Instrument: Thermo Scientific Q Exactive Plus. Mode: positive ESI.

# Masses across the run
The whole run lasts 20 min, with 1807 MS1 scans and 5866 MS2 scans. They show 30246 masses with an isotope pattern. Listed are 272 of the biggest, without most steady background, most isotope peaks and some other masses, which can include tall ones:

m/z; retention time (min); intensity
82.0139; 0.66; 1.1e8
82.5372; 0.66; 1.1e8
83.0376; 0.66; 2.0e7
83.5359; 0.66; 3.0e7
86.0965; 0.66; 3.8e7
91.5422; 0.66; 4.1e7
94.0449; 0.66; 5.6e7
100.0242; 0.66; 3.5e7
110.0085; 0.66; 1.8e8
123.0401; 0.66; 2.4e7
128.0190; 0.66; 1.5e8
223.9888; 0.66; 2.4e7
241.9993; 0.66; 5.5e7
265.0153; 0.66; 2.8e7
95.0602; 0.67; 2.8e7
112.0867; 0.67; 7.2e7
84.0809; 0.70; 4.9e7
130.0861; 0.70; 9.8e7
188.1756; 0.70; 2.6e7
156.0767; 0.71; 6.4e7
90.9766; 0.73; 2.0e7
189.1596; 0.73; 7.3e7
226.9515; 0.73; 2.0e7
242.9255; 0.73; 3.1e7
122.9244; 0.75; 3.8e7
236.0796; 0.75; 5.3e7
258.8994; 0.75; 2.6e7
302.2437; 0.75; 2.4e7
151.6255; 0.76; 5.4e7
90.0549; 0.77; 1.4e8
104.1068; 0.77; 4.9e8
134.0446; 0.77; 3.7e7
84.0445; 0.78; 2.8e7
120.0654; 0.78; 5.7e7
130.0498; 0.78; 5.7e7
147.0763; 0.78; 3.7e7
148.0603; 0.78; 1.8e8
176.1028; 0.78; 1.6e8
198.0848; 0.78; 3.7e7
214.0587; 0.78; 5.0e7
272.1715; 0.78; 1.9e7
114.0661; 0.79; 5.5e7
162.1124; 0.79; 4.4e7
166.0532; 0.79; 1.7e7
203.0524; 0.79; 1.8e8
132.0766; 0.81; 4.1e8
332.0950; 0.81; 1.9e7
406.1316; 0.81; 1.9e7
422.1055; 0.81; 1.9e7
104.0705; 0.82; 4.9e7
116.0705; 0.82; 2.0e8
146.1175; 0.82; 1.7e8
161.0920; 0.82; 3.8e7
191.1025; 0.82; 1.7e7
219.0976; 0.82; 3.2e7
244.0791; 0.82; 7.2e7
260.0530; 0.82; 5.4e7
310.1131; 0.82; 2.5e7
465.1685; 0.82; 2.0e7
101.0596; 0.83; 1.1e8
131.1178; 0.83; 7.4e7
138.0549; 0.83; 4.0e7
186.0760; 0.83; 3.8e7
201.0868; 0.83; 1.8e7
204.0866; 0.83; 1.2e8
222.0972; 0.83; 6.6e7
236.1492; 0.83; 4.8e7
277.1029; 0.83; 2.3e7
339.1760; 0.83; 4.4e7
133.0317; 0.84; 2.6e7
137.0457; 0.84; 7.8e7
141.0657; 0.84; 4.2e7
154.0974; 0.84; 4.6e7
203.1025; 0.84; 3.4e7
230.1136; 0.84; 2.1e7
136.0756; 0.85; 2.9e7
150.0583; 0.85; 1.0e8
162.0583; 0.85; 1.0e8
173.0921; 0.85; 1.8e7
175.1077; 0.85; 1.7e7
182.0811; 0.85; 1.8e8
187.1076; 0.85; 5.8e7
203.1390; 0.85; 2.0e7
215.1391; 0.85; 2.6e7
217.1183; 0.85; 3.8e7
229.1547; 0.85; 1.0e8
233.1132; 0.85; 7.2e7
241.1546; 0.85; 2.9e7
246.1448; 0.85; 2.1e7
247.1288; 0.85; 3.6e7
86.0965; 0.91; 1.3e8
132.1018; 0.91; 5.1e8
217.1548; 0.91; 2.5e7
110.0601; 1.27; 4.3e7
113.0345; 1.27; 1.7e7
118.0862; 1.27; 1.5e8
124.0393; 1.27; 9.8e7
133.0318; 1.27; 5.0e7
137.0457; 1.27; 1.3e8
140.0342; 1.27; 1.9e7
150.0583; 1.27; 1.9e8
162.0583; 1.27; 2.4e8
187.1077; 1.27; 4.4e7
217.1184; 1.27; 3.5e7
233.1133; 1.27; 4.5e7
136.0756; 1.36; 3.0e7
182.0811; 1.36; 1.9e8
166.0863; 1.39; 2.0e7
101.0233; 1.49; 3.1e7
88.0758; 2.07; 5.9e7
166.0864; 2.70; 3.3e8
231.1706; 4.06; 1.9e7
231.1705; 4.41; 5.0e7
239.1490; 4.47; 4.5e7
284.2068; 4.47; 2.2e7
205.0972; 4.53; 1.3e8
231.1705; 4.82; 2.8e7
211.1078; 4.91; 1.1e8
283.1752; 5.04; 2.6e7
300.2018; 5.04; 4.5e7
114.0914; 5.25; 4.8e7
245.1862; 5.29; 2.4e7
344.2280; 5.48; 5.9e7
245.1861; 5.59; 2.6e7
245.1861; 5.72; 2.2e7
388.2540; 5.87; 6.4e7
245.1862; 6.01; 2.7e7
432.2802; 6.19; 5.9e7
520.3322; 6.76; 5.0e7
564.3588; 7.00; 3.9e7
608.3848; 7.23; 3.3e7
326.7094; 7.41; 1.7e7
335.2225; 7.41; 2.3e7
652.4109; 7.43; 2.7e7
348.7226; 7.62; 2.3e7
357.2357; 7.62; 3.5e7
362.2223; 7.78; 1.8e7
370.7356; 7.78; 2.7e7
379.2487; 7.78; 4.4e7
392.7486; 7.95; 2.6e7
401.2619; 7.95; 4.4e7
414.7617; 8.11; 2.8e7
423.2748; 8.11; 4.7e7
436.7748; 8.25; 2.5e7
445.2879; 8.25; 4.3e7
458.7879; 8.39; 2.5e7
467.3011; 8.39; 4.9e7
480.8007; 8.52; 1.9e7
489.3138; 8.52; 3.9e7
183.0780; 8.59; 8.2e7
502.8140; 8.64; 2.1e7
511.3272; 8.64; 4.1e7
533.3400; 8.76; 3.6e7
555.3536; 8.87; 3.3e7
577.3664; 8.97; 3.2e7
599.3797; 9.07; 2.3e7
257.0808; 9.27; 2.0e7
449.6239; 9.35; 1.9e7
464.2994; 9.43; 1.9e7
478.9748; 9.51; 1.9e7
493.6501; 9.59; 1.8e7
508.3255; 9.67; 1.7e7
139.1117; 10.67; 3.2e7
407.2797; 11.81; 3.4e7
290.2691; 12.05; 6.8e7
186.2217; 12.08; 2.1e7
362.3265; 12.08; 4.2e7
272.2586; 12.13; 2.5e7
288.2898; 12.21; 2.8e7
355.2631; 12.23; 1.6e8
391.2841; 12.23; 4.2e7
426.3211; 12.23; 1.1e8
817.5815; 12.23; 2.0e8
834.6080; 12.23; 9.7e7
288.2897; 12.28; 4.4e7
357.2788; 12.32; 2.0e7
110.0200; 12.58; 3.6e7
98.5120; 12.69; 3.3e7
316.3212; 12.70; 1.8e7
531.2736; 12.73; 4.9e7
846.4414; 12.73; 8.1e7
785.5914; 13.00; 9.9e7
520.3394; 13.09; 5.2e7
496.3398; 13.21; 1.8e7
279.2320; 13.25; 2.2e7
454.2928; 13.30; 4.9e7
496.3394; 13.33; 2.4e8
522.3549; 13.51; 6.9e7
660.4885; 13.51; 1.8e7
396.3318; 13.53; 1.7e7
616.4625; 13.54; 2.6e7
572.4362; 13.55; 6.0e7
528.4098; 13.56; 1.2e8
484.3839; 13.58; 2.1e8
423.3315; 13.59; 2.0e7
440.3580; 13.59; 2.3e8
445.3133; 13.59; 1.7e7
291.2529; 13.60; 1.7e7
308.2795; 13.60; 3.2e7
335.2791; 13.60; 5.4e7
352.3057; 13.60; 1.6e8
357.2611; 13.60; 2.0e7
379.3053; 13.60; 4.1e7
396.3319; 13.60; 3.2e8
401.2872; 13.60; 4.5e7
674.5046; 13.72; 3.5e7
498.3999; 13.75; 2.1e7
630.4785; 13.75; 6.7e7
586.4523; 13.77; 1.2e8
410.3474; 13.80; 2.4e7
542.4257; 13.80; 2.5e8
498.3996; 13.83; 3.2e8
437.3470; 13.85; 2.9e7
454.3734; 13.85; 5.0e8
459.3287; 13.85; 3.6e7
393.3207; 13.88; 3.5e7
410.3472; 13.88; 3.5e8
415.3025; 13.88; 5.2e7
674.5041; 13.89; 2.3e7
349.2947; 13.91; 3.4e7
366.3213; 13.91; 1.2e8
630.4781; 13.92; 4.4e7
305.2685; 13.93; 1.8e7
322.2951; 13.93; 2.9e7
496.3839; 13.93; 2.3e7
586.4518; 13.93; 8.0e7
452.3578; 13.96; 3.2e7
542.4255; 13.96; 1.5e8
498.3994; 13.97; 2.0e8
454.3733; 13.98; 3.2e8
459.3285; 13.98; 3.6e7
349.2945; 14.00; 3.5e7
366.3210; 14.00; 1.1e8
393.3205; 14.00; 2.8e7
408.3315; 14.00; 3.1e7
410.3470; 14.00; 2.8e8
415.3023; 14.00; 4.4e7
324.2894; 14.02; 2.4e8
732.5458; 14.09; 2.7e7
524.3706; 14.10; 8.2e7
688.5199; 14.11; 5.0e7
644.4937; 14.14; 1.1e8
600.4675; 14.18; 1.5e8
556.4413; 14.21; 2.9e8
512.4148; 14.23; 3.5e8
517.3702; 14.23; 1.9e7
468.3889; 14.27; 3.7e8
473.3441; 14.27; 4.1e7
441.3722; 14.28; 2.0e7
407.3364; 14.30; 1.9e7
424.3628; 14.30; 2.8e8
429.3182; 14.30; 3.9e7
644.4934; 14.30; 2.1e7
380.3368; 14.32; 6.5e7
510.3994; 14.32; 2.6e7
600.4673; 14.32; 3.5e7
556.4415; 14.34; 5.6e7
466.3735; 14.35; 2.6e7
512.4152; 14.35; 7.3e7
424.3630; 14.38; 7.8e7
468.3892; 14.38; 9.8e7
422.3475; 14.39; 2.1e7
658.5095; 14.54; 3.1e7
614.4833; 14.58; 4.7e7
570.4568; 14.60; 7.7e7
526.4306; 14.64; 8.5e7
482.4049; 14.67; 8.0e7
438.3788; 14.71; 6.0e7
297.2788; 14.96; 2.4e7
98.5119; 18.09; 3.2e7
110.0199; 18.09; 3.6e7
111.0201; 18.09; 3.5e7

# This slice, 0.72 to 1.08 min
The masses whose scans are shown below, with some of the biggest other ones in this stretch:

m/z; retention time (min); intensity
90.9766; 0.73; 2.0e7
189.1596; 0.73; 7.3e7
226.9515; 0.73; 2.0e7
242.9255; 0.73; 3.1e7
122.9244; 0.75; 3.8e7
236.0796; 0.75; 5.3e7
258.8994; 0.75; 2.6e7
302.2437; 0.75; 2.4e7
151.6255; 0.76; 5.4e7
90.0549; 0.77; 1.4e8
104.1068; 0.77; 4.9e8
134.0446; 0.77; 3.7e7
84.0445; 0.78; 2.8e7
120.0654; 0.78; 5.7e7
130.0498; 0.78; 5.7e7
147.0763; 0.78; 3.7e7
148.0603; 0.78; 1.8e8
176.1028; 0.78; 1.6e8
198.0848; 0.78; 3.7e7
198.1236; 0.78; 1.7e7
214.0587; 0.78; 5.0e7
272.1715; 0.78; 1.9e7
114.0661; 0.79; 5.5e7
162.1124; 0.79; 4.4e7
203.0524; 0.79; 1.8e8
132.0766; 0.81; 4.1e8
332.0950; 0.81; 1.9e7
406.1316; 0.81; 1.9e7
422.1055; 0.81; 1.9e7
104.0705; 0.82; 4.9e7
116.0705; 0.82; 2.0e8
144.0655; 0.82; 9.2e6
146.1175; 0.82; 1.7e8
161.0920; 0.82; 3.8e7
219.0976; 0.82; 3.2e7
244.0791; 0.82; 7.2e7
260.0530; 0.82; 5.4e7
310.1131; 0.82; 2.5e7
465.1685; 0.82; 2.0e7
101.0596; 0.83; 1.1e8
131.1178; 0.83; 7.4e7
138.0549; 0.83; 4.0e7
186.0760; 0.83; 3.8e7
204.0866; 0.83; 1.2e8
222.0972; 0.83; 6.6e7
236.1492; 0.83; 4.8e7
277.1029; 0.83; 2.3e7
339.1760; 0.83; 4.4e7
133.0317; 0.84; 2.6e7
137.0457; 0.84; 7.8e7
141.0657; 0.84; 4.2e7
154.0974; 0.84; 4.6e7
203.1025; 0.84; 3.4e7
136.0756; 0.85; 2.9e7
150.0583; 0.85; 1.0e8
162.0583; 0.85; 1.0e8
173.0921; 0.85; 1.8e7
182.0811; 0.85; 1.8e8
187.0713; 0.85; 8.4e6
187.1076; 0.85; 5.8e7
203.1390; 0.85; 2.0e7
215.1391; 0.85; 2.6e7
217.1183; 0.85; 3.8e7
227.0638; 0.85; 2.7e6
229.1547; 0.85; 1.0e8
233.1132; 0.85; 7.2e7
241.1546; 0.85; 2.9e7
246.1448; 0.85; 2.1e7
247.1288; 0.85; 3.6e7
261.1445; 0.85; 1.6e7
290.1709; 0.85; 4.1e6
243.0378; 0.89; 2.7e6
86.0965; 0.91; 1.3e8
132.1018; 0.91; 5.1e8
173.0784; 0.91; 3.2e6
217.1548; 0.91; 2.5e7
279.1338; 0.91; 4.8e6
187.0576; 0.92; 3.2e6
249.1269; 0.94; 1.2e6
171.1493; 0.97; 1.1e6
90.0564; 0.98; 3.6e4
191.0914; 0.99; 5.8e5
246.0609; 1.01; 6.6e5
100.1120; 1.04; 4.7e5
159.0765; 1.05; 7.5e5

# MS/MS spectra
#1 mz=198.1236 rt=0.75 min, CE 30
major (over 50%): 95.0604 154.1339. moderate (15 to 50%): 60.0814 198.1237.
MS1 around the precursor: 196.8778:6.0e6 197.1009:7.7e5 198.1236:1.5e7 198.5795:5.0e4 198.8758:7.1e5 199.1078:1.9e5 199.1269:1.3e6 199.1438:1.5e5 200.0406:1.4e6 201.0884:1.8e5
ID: Likely Hercynine, C[N+](C)(C)C(Cc1cnc[nH]1)C(=O)[O-] (C9H15N3O2, [M+H]+). (p = 0.71). Class: Carboxylic acids and derivatives.
Candidates for C9H15N3O2 [M+H]+, with the chance of each:
- Hercynine, C[N+](C)(C)C(Cc1cnc[nH]1)C(=O)[O-], p=71%
- not listed, p=29%
Peak assignments:
- 60.0814 C3H10N+ protonated trimethylamine
- 95.0604 C5H7N2+
- 154.1339 C8H16N3+ (CO2 lost)
- 198.1237 precursor

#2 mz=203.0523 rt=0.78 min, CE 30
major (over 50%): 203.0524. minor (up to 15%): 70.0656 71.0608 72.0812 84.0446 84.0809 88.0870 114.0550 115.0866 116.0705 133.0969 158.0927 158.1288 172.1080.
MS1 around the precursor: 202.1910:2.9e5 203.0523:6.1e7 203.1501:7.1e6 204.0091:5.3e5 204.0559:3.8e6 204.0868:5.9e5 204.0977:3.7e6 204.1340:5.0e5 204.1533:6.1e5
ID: By mass alone: 84.0446 C4H6NO+.

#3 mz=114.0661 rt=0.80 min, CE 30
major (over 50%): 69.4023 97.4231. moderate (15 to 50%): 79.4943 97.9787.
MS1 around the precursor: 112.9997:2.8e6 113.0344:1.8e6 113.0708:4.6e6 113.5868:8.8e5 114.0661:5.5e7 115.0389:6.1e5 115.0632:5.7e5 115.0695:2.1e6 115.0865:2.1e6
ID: Ion formula C4H8N3O+; adduct and structure open. Another ion of the same compound would help confirm this. Some main peaks are unassigned, so the spectrum may be mixed.

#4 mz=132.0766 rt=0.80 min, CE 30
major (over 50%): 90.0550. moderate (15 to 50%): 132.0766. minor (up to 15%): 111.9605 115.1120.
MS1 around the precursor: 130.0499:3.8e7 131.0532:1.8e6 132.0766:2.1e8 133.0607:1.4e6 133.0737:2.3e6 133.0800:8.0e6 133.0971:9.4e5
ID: Likely formula C4H9N3O2 ([M+H]+, ion C4H10N3O2+). (p = 0.78). Class: Carboxylic acids and derivatives.
Candidates for C4H9N3O2 [M+H]+, with the chance of each:
- Creatine, CN(CC(=O)O)C(=N)N, p=34%
- 2-carbamimidamidopropanoic acid, CC(NC(=N)N)C(=O)O, p=4%
- not listed, p=62%
Peak assignments:
- 90.0550 C3H8NO2+ (CH2N2 lost)
- 132.0766 precursor

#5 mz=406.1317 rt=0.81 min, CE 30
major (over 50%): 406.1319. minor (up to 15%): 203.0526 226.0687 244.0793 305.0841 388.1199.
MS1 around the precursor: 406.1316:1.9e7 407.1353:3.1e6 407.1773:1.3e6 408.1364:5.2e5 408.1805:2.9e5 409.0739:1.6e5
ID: Likely formula C14H25NO11 ([M+Na]+, ion C14H25NNaO11+). (p = 1.00). Class: Organooxygen compounds.
Candidates for C14H25NO11 [M+Na]+, with the chance of each:
- Glycan Lacto-N-biose, CC(=O)NC1C(O)OC(CO)C(O)C1OC1OC(CO)C(O)C(O)C1O, p=17%
- CC(=O)NC1C(CO)OC(O)C(O)C1OC1OC(CO)C(O)C(O)C1O, p=8%
- CC(=O)NC1C(O)OC(CO)C(O)C1OC1(CO)OC(CO)C(O)C1O, p=7%
- GlcNAcbeta1-3Galbeta, CC(=O)NC1C(OC2C(O)C(O)OC(CO)C2O)OC(CO)C(O)C1O, p=5%
- Gal.beta.1-4GlcNAc, CC(=O)NC1C(O)OC(CO)C(OC2OC(CO)C(O)C(O)C2O)C1O, p=4%
- not listed, p=59%
Peak assignments:
- 203.0526 C6H12NaO6+
- 226.0687 C8H13NNaO5+
- 244.0793 C8H15NNaO6+
- 305.0841 C10H18NaO9+
- 406.1319 precursor

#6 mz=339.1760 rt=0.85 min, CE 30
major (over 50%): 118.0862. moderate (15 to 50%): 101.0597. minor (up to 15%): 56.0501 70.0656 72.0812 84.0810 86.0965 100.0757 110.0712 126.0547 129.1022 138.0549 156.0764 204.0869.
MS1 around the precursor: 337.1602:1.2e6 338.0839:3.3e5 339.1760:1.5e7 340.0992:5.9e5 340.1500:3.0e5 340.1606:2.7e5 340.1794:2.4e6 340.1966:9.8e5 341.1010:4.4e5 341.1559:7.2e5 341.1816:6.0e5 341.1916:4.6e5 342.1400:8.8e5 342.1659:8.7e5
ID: Candidate ion formulas, none certain: C13H27N2O8+, score 0.55. Assuming C13H27N2O8+: peaks explained: 204.0869 C8H14NO5+, 138.0549 C7H8NO2+, 129.1022 C6H13N2O+, 126.0547 C6H8NO2+, 118.0862 C5H12NO2+, 101.0597 C5H9O2+, 100.0757 C5H10NO+, 86.0965 C5H12N+, 84.0810 C5H10N+, 72.0812 C4H10N+, 70.0656 C4H8N+, 56.0501 C3H6N+.

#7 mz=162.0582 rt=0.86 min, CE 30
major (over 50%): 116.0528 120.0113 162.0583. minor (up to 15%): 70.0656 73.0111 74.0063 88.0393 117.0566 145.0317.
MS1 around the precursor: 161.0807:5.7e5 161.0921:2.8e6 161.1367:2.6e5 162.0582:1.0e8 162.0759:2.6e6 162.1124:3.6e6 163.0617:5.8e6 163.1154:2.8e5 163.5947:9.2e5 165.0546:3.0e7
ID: Ion formula C6H12NO2S+; adduct and structure open. (p = 1.00). Class: Carboxylic acids and derivatives.
Peak assignments:
- 73.0111 C3H5S+ (C3H7NO2 lost)
- 74.0063 C2H4NS+ (C4H8O2 lost)
- 116.0528 C5H10NS+ (CH2O2 lost)
- 120.0113 C3H6NO2S+ (C3H6 lost)
- 145.0317 C6H9O2S+ (NH3 lost)
- 162.0583 precursor

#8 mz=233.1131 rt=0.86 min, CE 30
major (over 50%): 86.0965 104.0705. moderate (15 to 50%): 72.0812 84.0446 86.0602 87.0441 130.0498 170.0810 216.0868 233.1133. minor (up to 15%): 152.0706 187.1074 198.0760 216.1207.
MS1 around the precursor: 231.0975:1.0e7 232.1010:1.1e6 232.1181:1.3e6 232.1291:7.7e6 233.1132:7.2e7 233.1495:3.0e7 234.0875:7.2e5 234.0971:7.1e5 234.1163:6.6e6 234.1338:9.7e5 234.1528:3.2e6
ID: [M+H]+ of C9H16N2O5; best candidate, uncertain: gamma-Glutamyl-GABA, NC(CCC(=O)NCCCC(=O)O)C(=O)O. (p = 0.66). Class: Carboxylic acids and derivatives.
Candidates for C9H16N2O5 [M+H]+, with the chance of each:
- gamma-Glutamyl-GABA, NC(CCC(=O)NCCCC(=O)O)C(=O)O, p=66%
- not listed, p=34%
Peak assignments:
- 72.0812 C4H10N+
- 84.0446 C4H6NO+
- 86.0602 C4H8NO+
- 86.0965 C5H12N+
- 87.0441 C4H7O2+
- 104.0705 C4H10NO2+
- 130.0498 C5H8NO3+
- 152.0706 C8H10NO2+
- 170.0810 C8H12NO3+ (CH5NO2 lost)
- 187.1074 C8H15N2O3+ (CH2O2 lost)
- 198.0760 C9H12NO4+ (H2O + NH3 lost)
- 216.0868 C9H14NO5+ (NH3 lost)
- 233.1133 precursor

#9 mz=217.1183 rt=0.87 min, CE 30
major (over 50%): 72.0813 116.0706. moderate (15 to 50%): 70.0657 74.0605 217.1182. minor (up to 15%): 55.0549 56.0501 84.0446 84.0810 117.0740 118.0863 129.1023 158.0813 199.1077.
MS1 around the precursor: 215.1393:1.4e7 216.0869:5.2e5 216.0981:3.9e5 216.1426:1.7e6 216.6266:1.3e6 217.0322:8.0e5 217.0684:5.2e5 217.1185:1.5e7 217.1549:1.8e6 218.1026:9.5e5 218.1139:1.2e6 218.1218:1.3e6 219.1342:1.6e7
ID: Likely formula C9H16N2O4 ([M+H]+, ion C9H17N2O4+). (p = 1.00). Class: Carboxylic acids and derivatives.
Peak assignments:
- 70.0657 C4H8N+
- 72.0813 C4H10N+
- 74.0605 C3H8NO+
- 84.0446 C4H6NO+
- 84.0810 C5H10N+
- 116.0706 C5H10NO2+
- 199.1077 C9H15N2O3+ (H2O lost)
- 217.1182 precursor

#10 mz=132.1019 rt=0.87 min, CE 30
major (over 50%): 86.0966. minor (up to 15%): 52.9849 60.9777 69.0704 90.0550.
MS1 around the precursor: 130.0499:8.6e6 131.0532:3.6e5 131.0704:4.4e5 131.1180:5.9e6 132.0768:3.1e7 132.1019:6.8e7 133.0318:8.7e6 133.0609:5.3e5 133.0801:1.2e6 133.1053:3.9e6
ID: Ion formula C6H14NO2+; adduct and structure open. (p = 1.00). Class: Carboxylic acids and derivatives. May be an in-source fragment.
Peak assignments:
- 69.0704 C5H9+ (CH5NO2 lost)
- 86.0966 C5H12N+ (CH2O2 lost)
- 90.0550 C3H8NO2+ (C3H6 lost)

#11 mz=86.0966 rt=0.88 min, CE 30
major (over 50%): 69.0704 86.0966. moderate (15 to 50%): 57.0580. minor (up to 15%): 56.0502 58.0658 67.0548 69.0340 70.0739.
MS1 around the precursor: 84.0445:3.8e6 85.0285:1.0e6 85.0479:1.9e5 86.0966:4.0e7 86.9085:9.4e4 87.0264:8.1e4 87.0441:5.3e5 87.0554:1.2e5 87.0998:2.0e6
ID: Ion formula C5H12N+; adduct and structure open. May be an in-source fragment. (p = 1.00).
Peak assignments:
- 56.0502 C3H6N+ (C2H6 lost)
- 58.0658 C3H8N+ (C2H4 lost)
- 69.0704 C5H9+ (NH3 lost)
- 86.0966 precursor

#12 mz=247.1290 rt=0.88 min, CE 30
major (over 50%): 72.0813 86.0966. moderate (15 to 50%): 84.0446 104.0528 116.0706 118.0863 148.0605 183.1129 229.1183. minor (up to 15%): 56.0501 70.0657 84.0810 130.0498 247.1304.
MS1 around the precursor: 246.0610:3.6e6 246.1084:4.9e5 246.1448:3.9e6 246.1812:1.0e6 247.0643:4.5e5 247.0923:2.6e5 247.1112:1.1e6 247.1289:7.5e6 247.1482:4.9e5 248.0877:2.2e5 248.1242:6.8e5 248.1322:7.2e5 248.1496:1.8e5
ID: Likely formula C10H18N2O5 ([M+H]+, ion C10H19N2O5+). (p = 0.95). Class: Carboxylic acids and derivatives.
Peak assignments:
- 56.0501 C3H6N+
- 70.0657 C4H8N+
- 72.0813 C4H10N+
- 84.0446 C4H6NO+
- 84.0810 C5H10N+
- 86.0966 C5H12N+
- 116.0706 C5H10NO2+
- 118.0863 C5H12NO2+
- 130.0498 C5H8NO3+
- 148.0605 C5H10NO4+ (C5H9NO lost)
- 183.1129 C9H15N2O2+ (CH2O2 + H2O lost)
- 229.1183 C10H17N2O4+ (H2O lost)
- 247.1304 precursor

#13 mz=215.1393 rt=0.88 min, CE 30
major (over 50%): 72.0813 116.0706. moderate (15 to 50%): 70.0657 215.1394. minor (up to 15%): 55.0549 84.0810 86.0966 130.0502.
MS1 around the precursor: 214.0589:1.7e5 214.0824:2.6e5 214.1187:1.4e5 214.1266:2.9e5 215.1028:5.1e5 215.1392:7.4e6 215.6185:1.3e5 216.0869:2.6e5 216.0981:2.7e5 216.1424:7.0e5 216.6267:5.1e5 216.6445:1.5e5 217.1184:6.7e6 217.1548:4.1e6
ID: C10H18N2O3, seen as [M+H]+. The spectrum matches Valylproline, CC(C)C(N)C(=O)N1CCCC1C(=O)O (MSI level 2). Compound class: Organic acids and derivatives > Carboxylic acids and derivatives.
Peak assignments:
- 55.0549 C4H7+
- 70.0657 C4H8N+ pyrrolinium (proline/pyrrolidine immonium)
- 72.0813 C4H10N+ valine immonium
- 84.0810 C5H10N+
- 86.0966 C5H12N+
- 116.0706 C5H10NO2+ (*N1CCCC1C(=O)O)
- 215.1394 precursor

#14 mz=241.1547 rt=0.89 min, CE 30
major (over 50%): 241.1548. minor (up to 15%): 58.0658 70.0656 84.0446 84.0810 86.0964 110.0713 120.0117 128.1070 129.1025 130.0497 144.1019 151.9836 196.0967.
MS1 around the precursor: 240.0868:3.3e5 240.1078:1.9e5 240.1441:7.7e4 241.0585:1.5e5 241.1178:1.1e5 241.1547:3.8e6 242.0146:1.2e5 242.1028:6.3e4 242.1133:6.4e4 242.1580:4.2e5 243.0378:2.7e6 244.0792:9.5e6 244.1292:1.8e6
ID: Ion formula C12H21N2O3+; adduct and structure open. (p = 1.00). Class: Carboxylic acids and derivatives.
Peak assignments:
- 58.0658 C3H8N+
- 70.0656 C4H8N+
- 84.0446 C4H6NO+
- 84.0810 C5H10N+
- 86.0964 C5H12N+
- 128.1070 C7H14NO+
- 129.1025 C6H13N2O+
- 130.0497 C5H8NO3+
- 144.1019 C7H14NO2+ (C5H7NO lost)
- 196.0967 C10H14NO3+ (C2H7N lost)
- 241.1548 precursor

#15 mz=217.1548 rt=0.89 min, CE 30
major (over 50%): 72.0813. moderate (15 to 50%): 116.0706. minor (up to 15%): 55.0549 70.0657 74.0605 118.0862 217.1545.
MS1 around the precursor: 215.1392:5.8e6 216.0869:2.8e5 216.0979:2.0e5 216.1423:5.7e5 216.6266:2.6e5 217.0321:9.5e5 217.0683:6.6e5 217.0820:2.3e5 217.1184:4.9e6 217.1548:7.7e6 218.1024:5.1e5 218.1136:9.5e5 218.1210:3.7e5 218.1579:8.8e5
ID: Likely formula C10H20N2O3 ([M+H]+, ion C10H21N2O3+). (p = 0.97). Class: Carboxylic acids and derivatives.
Peak assignments:
- 55.0549 C4H7+
- 70.0657 C4H8N+
- 72.0813 C4H10N+
- 74.0605 C3H8NO+
- 116.0706 C5H10NO2+
- 217.1545 precursor

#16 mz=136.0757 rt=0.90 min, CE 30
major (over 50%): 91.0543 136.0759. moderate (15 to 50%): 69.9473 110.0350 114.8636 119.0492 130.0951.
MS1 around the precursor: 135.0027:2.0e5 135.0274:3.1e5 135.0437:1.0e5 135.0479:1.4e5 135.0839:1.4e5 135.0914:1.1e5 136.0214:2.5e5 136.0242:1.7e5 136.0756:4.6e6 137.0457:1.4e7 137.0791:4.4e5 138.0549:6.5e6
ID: Ion formula C8H10NO+; adduct and structure open. May be an in-source fragment. (p = 0.93).
Peak assignments:
- 91.0543 C7H7+ (CH3NO lost)
- 119.0492 C8H7O+ (NH3 lost)
- 136.0759 precursor

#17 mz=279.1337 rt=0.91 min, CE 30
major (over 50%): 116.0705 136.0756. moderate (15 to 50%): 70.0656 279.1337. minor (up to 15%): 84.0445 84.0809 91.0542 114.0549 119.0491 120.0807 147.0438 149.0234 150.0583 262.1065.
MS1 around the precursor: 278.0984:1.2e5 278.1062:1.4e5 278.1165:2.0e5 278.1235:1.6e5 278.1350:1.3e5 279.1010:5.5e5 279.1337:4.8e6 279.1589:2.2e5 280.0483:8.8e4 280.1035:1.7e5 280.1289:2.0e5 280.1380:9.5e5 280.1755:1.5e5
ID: Likely formula C14H18N2O4 ([M+H]+, ion C14H19N2O4+). (p = 0.99). Class: Carboxylic acids and derivatives.
Peak assignments:
- 70.0656 C4H8N+
- 84.0809 C5H10N+
- 91.0542 C7H7+
- 114.0549 C5H8NO2+
- 116.0705 C5H10NO2+
- 119.0491 C8H7O+
- 136.0756 C8H10NO+
- 149.0234 C8H5O3+
- 279.1337 precursor

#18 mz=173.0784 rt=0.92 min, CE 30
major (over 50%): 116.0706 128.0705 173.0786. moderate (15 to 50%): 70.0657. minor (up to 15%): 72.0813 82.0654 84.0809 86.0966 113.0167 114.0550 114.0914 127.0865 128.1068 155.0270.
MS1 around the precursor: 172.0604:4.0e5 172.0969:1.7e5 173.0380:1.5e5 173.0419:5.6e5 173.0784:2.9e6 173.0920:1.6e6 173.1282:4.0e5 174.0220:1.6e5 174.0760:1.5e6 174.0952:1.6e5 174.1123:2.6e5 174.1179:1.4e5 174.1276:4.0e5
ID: By mass alone: 128.0705 C6H10NO2+, 127.0865 C6H11N2O+, 116.0706 C5H10NO2+, 114.0550 C5H8NO2+, 82.0654 C5H8N+, 70.0657 C4H8N+. Often a marker: 70.0657 (proline immonium); isomers are possible.

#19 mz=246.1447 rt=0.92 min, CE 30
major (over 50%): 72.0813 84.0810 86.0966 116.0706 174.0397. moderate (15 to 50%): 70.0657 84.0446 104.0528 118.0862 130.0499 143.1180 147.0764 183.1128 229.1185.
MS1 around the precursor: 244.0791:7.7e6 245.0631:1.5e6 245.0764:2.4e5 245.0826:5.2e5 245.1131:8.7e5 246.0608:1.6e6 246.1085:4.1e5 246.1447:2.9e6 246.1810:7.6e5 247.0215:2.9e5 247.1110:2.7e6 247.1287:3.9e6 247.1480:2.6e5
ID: Best ion formula, uncertain: C10H20N3O4+. (p = 0.80) Class: Carboxylic acids and derivatives. The spectrum may be mixed.
Candidates for C10H19N3O4 [M+H]+, with the chance of each:
- CC(C)C(NC(=O)C(CCN)NC=O)C(=O)O (in silico), p=9%
- Glutaminyl-Valine, CC(C)C(NC(=O)C(N)CCC(N)=O)C(=O)O, p=3%
- not listed, p=88%
Peak assignments:
- 70.0657 C4H8N+
- 72.0813 C4H10N+
- 84.0446 C4H6NO+
- 84.0810 C5H10N+
- 86.0966 C5H12N+
- 116.0706 C5H10NO2+
- 118.0862 C5H12NO2+
- 130.0499 C5H8NO3+
- 143.1180 C7H15N2O+
- 147.0764 C5H11N2O3+ (C5H9NO lost)
- 183.1128 C9H15N2O2+ (CH5NO2 lost)
- 229.1185 C10H17N2O4+ (NH3 lost)

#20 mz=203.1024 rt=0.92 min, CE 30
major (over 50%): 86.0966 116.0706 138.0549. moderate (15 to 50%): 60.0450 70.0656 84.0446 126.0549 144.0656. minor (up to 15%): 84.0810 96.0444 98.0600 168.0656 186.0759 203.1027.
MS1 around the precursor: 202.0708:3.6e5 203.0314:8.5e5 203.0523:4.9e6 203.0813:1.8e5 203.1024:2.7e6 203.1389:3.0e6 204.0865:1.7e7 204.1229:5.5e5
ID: Tentatively Ser-Pro, NC(CO)C(=O)N1CCCC1C(=O)O or a related isomer (C8H14N2O4, [M+H]+). (p = 0.63) Class: Carboxylic acids and derivatives. The spectrum may be mixed.
Peak assignments:
- 60.0450 C2H6NO+
- 70.0656 C4H8N+
- 84.0446 C4H6NO+
- 84.0810 C5H10N+
- 86.0966 C5H12N+
- 96.0444 C5H6NO+
- 98.0600 C5H8NO+
- 116.0706 C5H10NO2+ (C3H5NO2 lost)
- 126.0549 C6H8NO2+ (C2H7NO2 lost)
- 138.0549 C7H8NO2+
- 144.0656 C6H10NO3+ (C2H5NO lost)
- 168.0656 C8H10NO3+ (H2O + NH3 lost)
- 186.0759 C8H12NO4+ (NH3 lost)
- 203.1027 precursor

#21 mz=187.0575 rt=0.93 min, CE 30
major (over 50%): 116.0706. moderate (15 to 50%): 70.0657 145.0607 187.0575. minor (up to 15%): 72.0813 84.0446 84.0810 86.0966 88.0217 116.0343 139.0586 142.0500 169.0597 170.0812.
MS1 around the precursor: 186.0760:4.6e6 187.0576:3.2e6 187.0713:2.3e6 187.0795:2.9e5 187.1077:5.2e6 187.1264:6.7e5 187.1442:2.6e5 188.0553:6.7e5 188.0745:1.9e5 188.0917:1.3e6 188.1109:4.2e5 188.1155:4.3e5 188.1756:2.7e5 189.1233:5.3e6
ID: By mass alone: 145.0607 C5H9N2O3+, 116.0343 C4H6NO3+, 84.0446 C4H6NO+. The spectrum may be mixed.

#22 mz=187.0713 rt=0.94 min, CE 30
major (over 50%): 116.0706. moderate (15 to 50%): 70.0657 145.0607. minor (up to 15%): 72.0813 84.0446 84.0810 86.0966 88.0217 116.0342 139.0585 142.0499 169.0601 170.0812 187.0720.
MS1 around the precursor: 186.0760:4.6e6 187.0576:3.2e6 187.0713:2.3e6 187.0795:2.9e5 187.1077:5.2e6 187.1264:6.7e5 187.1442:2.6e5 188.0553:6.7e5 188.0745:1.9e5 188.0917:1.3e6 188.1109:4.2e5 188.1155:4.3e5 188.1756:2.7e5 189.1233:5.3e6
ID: Ion formula C7H11N2O4+; adduct and structure open. (p = 0.91).
Peak assignments:
- 70.0657 C4H8N+
- 84.0446 C4H6NO+
- 84.0810 C5H10N+
- 116.0342 C4H6NO3+ (C3H5NO lost)
- 116.0706 C5H10NO2+ (C2HNO2 lost)
- 142.0499 C6H8NO3+ (CH3NO lost)
- 145.0607 C5H9N2O3+ (C2H2O lost)
- 187.0720 precursor

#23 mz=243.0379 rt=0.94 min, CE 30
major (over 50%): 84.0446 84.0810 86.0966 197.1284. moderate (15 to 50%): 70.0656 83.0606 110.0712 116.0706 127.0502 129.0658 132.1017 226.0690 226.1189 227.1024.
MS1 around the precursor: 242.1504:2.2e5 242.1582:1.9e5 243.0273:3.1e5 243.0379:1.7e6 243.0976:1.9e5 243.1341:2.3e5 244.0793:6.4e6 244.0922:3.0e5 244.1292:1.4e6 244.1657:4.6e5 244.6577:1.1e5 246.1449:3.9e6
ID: Likely formula C7H12N2O5 ([M+K]+, ion C7H12KN2O5+). Another ion of the same compound would help confirm this. (p = 0.74).
Peak assignments:
- 70.0656 C4H8N+
- 83.0606 C4H7N2+
- 84.0446 C4H6NO+
- 84.0810 C5H10N+
- 86.0966 C5H12N+
- 116.0706 C5H10NO2+
- 127.0502 C5H7N2O2+
- 129.0658 C5H9N2O2+

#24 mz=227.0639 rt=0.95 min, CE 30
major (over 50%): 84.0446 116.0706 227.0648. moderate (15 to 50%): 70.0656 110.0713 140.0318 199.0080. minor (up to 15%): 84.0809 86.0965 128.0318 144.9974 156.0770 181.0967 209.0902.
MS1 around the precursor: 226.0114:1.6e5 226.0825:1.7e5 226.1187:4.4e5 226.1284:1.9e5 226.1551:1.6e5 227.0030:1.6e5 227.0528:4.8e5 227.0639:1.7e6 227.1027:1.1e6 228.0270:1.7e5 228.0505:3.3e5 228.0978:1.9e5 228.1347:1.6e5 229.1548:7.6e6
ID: Comes out with scan 23, and the two masses fit one molecule, C7H12N2O5, as [M+K]+ there and [M+Na]+ here. The ion is then C7H12N2NaO5+.
Peak assignments:
- 70.0656 C4H8N+
- 84.0446 C4H6NO+
- 84.0809 C5H10N+
- 86.0965 C5H12N+
- 116.0706 C5H10NO2+
- 128.0318 C3H7NNaO3+ (C4H5NO2 lost)
- 140.0318 C4H7NNaO3+ (C3H5NO2 lost)
- 227.0648 precursor

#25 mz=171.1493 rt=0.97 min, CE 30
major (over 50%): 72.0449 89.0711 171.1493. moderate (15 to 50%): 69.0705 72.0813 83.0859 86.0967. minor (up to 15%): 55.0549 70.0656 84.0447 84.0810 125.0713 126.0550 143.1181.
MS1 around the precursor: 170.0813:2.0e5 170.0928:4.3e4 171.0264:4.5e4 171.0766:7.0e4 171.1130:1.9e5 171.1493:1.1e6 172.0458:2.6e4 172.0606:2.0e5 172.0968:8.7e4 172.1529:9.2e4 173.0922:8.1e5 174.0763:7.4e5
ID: Likely formula C9H18N2O ([M+H]+, ion C9H19N2O+). (p = 0.90).
Candidates for C9H18N2O [M+H]+, with the chance of each:
- 3-Cyclohexyl-1,1-dimethylurea, CN(C)C(=O)NC1CCCCC1, p=18%
- not listed, p=82%
Peak assignments:
- 55.0549 C4H7+
- 69.0705 C5H9+
- 70.0656 C4H8N+
- 72.0449 C3H6NO+ (C6H13N lost)
- 72.0813 C4H10N+ (C5H9NO lost)
- 83.0859 C6H11+ (C3H8N2O lost)
- 84.0447 C4H6NO+ (C5H13N lost)
- 84.0810 C5H10N+ (C4H9NO lost)
- 86.0967 C5H12N+ (C4H7NO lost)
- 89.0711 C3H9N2O+ (C6H10 lost)
- 143.1181 C7H15N2O+ (C2H4 lost)
- 171.1493 precursor

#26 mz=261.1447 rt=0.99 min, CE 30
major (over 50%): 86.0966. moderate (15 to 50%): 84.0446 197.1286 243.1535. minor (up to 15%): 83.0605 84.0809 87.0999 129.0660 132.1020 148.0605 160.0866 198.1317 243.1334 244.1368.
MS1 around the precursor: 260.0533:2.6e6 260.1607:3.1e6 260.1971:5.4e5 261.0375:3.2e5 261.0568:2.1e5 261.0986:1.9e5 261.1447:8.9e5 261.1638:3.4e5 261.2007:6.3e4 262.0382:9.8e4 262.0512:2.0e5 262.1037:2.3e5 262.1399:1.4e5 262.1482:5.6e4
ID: Likely formula C11H20N2O5 ([M+H]+, ion C11H21N2O5+). (p = 0.96). Class: Carboxylic acids and derivatives.
Candidates for C11H20N2O5 [M+H]+, with the chance of each:
- Glu-Leu, CC(C)CC(NC(=O)C(N)CCC(=O)O)C(=O)O, p=9%
- glutamylisoleucine, CCC(C)C(NC(=O)C(N)CCC(=O)O)C(=O)O, p=9%
- not listed, p=82%
Peak assignments:
- 83.0605 C4H7N2+
- 84.0446 C4H6NO+
- 84.0809 C5H10N+
- 86.0966 C5H12N+
- 129.0660 C5H9N2O2+
- 132.1020 C6H14NO2+
- 148.0605 C5H10NO4+
- 197.1286 C10H17N2O2+ (CH2O2 + H2O lost)
- 243.1334 C11H19N2O4+ (H2O lost)

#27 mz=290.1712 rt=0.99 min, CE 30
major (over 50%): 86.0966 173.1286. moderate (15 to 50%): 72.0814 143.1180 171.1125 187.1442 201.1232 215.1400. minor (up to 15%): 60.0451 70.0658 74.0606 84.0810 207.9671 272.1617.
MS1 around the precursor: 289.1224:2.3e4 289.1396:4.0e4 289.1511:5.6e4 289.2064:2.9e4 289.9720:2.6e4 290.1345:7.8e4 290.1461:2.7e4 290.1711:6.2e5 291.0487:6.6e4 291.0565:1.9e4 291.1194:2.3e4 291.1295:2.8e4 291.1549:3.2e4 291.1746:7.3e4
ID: Likely formula C12H23N3O5 ([M+H]+, ion C12H24N3O5+). (p = 0.96).
Candidates for C12H23N3O5 [M+H]+, with the chance of each:
- Leu-Ser-Ala, CC(C)CC(N)C(=O)NC(CO)C(=O)NC(C)C(=O)O, p=16%
- Ile-Ser-Ala, CCC(C)C(N)C(=O)NC(CO)C(=O)NC(C)C(=O)O, p=5%
- not listed, p=79%
Peak assignments:
- 60.0451 C2H6NO+
- 70.0658 C4H8N+
- 72.0814 C4H10N+
- 74.0606 C3H8NO+
- 84.0810 C5H10N+
- 86.0966 C5H12N+
- 143.1180 C7H15N2O+
- 171.1125 C8H15N2O2+
- 173.1286 C8H17N2O2+
- 187.1442 C9H19N2O2+
- 201.1232 C9H17N2O3+ (C3H7NO2 lost)
- 215.1400 C10H19N2O3+ (C2H5NO2 lost)
- 272.1617 C12H22N3O4+ (H2O lost)

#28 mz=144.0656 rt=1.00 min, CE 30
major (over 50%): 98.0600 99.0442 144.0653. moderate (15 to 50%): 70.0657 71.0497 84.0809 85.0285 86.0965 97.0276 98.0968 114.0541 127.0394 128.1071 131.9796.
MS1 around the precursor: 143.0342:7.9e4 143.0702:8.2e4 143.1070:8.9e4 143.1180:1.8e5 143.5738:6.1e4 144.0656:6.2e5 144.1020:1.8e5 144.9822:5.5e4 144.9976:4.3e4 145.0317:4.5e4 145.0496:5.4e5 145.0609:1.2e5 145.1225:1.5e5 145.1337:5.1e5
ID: Ion formula C6H10NO3+; adduct and structure open. (p = 0.98).
Candidates for C6H9NO3 [M+H]+, with the chance of each:
- 5-amino-3-methyl-5-oxopent-2-enoic acid, CC(=CC(=O)O)CC(N)=O, p=7%
- 3-carbamoylpent-3-enoic acid, CC=C(CC(=O)O)C(N)=O, p=5%
- not listed, p=88%
Peak assignments:
- 70.0657 C4H8N+ (C2H2O3 lost)
- 71.0497 C4H7O+ (C2H3NO2 lost)
- 85.0285 C4H5O2+ (C2H5NO lost)
- 97.0276 C5H5O2+ (CH5NO lost)
- 98.0600 C5H8NO+ (CH2O2 lost)
- 99.0442 C5H7O2+ (CH3NO lost)
- 114.0541 C5H8NO2+ (CH2O lost)
- 127.0394 C6H7O3+ (NH3 lost)
- 144.0653 precursor

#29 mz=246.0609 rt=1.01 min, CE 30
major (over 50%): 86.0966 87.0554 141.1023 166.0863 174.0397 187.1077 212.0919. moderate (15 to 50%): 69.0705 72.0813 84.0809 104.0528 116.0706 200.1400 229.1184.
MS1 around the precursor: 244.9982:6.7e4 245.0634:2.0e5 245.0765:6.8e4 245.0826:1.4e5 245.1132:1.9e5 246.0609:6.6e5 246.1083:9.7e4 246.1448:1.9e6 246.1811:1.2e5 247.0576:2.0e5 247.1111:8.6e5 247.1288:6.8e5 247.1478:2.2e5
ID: Ion formula C9H12NO7+; adduct and structure open. Another ion of the same compound would help confirm this. The spectrum may be mixed.

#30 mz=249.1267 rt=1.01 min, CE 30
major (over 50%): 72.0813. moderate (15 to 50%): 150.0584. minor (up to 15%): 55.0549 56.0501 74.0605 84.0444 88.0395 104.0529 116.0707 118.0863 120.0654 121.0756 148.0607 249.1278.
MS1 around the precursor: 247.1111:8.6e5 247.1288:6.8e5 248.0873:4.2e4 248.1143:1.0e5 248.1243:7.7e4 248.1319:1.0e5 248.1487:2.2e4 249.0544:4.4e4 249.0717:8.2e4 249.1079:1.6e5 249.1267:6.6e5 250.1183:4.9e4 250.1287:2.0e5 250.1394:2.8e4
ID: Level 3: C10H20N2O3S | [M+H]+ | S(C)CCC(NC(=O)C(N)C(C)C)C(=O)O or isomer. Belongs to Organic acids and derivatives > Carboxylic acids and derivatives.
Peak assignments:
- 55.0549 C4H7+
- 56.0501 C3H6N+
- 72.0813 C4H10N+
- 84.0444 C4H6NO+
- 104.0529 C4H10NS+
- 150.0584 C5H12NO2S+ (C5H9NO lost)
- 249.1278 precursor

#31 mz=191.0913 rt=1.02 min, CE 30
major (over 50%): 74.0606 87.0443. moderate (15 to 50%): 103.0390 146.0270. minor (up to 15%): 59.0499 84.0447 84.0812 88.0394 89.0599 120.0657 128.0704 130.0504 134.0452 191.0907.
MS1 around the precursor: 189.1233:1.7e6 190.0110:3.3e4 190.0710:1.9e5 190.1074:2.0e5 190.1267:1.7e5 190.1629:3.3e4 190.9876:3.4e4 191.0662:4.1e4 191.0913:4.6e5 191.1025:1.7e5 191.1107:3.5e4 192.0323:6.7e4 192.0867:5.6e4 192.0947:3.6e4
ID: Ion formula C8H15O5+; adduct and structure open. (p = 0.98).
Candidates for C8H14O5 [M+H]+, with the chance of each:
- 2-(1,3-dioxolan-2-ylmethoxymethyl)-1,3-dioxolane, C1COC(COCC2OCCO2)O1, p=17%
- 2-[2-[2-(2-hydroxyethoxy)ethenoxy]ethenoxy]ethanol, OCCOC=COC=COCCO, p=3%
- not listed, p=80%
Peak assignments:
- 59.0499 C3H7O+
- 87.0443 C4H7O2+
- 89.0599 C4H9O2+
- 103.0390 C4H7O3+ (C4H8O2 lost)
- 191.0907 precursor

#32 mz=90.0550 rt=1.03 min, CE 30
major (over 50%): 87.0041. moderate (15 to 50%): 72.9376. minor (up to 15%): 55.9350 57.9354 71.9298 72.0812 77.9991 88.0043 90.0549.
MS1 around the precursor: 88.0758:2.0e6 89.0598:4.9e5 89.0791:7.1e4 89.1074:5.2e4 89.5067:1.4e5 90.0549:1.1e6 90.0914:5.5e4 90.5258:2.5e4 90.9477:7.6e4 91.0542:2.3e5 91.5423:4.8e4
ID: Ion formula C3H8NO2+; adduct and structure open. Some main peaks are unassigned, so the spectrum may be mixed.

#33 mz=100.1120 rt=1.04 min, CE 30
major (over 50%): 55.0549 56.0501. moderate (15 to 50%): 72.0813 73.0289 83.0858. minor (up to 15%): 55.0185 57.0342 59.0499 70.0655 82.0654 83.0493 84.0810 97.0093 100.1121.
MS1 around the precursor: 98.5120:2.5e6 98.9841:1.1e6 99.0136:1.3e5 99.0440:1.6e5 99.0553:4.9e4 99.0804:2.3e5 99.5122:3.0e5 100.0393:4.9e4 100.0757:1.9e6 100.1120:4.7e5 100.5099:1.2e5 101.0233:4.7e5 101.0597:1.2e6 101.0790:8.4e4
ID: Likely formula C6H13N ([M+H]+, ion C6H14N+). (p = 0.95).
Candidates for C6H13N [M+H]+, with the chance of each:
- Cyclohexylamine, NC1CCCCC1, p=43%
- not listed, p=57%
Peak assignments:
- 55.0549 C4H7+ (C2H7N lost)
- 56.0501 C3H6N+ (C3H8 lost)
- 72.0813 C4H10N+ (C2H4 lost)
- 83.0858 C6H11+ (NH3 lost)
- 84.0810 C5H10N+ (CH4 lost)
- 100.1121 precursor

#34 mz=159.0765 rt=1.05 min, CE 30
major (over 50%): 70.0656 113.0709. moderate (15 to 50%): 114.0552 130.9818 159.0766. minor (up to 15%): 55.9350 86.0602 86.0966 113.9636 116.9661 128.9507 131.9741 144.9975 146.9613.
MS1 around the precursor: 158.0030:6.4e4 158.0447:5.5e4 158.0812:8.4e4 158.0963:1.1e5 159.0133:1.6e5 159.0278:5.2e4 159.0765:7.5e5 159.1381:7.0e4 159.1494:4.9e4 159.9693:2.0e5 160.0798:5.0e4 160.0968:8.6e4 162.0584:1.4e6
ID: Likely formula C6H10N2O3 ([M+H]+, ion C6H11N2O3+). (p = 0.78). Class: Carboxylic acids and derivatives.
Peak assignments:
- 70.0656 C4H8N+ (C2H3NO3 lost)
- 86.0602 C4H8NO+ (C2H3NO2 lost)
- 113.0709 C5H9N2O+ (CH2O2 lost)
- 114.0552 C5H8NO2+ (CH3NO lost)
- 159.0766 precursor

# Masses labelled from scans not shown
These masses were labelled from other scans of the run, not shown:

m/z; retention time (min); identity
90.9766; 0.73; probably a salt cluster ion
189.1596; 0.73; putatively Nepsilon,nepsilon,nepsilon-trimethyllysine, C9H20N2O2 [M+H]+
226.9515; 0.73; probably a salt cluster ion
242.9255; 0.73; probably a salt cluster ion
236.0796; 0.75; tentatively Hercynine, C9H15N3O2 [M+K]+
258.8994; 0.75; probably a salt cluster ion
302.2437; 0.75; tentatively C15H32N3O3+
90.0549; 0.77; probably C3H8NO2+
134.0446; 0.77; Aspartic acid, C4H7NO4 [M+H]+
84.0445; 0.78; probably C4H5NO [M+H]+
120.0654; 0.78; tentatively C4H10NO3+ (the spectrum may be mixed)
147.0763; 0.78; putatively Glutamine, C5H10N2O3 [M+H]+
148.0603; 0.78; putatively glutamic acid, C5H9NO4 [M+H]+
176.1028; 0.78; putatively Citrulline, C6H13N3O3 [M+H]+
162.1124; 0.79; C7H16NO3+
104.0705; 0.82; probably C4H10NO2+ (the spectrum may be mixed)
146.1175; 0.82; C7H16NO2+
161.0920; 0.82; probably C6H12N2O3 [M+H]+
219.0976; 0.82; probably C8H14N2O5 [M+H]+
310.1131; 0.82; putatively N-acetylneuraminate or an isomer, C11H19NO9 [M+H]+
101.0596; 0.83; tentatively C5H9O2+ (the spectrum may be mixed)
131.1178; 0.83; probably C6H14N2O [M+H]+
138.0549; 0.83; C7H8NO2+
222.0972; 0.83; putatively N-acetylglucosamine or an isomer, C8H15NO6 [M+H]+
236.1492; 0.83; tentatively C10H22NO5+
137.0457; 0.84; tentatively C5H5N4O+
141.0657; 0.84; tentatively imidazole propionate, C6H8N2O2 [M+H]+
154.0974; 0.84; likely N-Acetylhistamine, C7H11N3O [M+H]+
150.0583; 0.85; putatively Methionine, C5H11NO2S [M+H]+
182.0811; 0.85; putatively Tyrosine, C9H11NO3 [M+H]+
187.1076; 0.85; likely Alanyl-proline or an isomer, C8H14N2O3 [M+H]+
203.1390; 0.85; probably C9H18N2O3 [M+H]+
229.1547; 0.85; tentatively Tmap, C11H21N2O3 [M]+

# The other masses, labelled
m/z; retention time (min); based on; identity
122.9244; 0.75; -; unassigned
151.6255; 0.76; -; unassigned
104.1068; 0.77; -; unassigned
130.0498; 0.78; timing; probably [M+H-NH3]+ of the molecule that gives 147.0763 (putatively Glutamine)
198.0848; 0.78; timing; probably [M+Na]+ of the molecule that gives 176.1028 (putatively Citrulline)
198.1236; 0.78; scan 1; likely Hercynine, C9H15N3O2 [M+H]+
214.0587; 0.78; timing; probably [M+K]+ of the molecule that gives 176.1028 (putatively Citrulline)
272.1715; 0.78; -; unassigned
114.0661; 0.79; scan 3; probably C4H8N3O+ (the spectrum may be mixed)
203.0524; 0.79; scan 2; unassigned
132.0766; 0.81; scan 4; probably C4H9N3O2 [M+H]+
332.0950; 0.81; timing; probably [M+Na]+ of the molecule that gives 310.1131 (putatively N-acetylneuraminate or an isomer)
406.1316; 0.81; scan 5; probably C14H25NO11 [M+Na]+
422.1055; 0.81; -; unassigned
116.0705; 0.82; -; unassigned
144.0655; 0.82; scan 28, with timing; probably [M+H-NH3]+ of the molecule that gives 161.0920 (C6H12N2O3)
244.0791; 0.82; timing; probably [M+Na]+ of the molecule that gives 222.0972 (putatively N-acetylglucosamine or an isomer)
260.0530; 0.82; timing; probably [M+K]+ of the molecule that gives 222.0972 (putatively N-acetylglucosamine or an isomer)
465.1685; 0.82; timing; probably [2M+Na]+ of the molecule that gives 222.0972 (putatively N-acetylglucosamine or an isomer)
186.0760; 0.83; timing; probably [M+H-2H2O]+ of the molecule that gives 222.0972 (putatively N-acetylglucosamine or an isomer)
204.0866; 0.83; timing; probably [M+H-H2O]+ of the molecule that gives 222.0972 (putatively N-acetylglucosamine or an isomer)
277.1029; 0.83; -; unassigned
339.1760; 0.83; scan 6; unassigned
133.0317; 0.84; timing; probably [M+H-NH3]+ of the molecule that gives 150.0583 (putatively Methionine)
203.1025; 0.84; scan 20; tentatively Ser-Pro or an isomer, C8H14N2O4 [M+H]+ (the spectrum may be mixed)
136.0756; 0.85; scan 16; C8H10NO+
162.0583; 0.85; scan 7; C6H12NO2S+
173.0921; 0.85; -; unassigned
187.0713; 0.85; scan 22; C7H11N2O4+
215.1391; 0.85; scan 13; putatively Valylproline, C10H18N2O3 [M+H]+
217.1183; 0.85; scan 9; probably C9H16N2O4 [M+H]+
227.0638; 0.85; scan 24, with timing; probably [M+Na]+ of the molecule that gives 243.0378 (C7H12N2O5)
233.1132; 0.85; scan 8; tentatively gamma-Glutamyl-GABA, C9H16N2O5 [M+H]+
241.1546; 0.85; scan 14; C12H21N2O3+
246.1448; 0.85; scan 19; tentatively C10H20N3O4+ (the spectrum may be mixed)
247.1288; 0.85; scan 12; probably C10H18N2O5 [M+H]+
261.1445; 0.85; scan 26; probably C11H20N2O5 [M+H]+
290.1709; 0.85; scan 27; probably C12H23N3O5 [M+H]+
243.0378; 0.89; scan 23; probably C7H12N2O5 [M+K]+
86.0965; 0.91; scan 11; C5H12N+
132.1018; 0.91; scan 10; C6H14NO2+
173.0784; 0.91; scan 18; unassigned
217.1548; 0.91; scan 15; probably C10H20N2O3 [M+H]+
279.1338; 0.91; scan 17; probably C14H18N2O4 [M+H]+
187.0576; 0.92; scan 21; unassigned
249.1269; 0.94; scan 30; tentatively CSCCC(NC(=O)C(N)C(C)C)C(=O)O or an isomer, C10H20N2O3S [M+H]+
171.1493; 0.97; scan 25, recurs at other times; probably C9H18N2O [M+H]+ (perhaps background, or a peak's tail)
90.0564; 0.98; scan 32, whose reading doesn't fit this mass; unassigned
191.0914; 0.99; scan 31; C8H15O5+
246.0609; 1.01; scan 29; probably C9H12NO7+ (the spectrum may be mixed)
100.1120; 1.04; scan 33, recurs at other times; probably C6H13N [M+H]+ (perhaps background, or a peak's tail)
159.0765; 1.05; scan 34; probably C6H10N2O3 [M+H]+

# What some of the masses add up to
- At 0.78 min, 3 masses probably come from one molecule, putatively Citrulline (C6H13N3O3): 176.1028 [M+H]+, 198.0848 [M+Na]+ and 214.0587 [M+K]+.
- At 0.78 min, 2 masses probably come from one molecule, putatively Glutamine (C5H10N2O3): 147.0763 [M+H]+ and 130.0498 [M+H-NH3]+.
- At 0.82 min, 2 masses probably come from one molecule, putatively N-acetylneuraminate or an isomer (C11H19NO9): 310.1131 [M+H]+ and 332.0950 [M+Na]+.
- At 0.82 min, 2 masses probably come from one molecule, C6H12N2O3: 161.0920 [M+H]+ and 144.0655 [M+H-NH3]+.
- At 0.83 min, 6 masses probably come from one molecule, putatively N-acetylglucosamine or an isomer (C8H15NO6): 222.0972 [M+H]+, 244.0791 [M+Na]+, 260.0530 [M+K]+, 204.0866 [M+H-H2O]+, 186.0760 [M+H-2H2O]+ and 465.1685 [2M+Na]+.
- At 0.85 min, 2 masses probably come from one molecule, putatively Methionine (C5H11NO2S): 150.0583 [M+H]+ and 133.0317 [M+H-NH3]+.
- At 0.89 min, 2 masses probably come from one molecule, C7H12N2O5: 243.0378 [M+K]+ and 227.0638 [M+Na]+.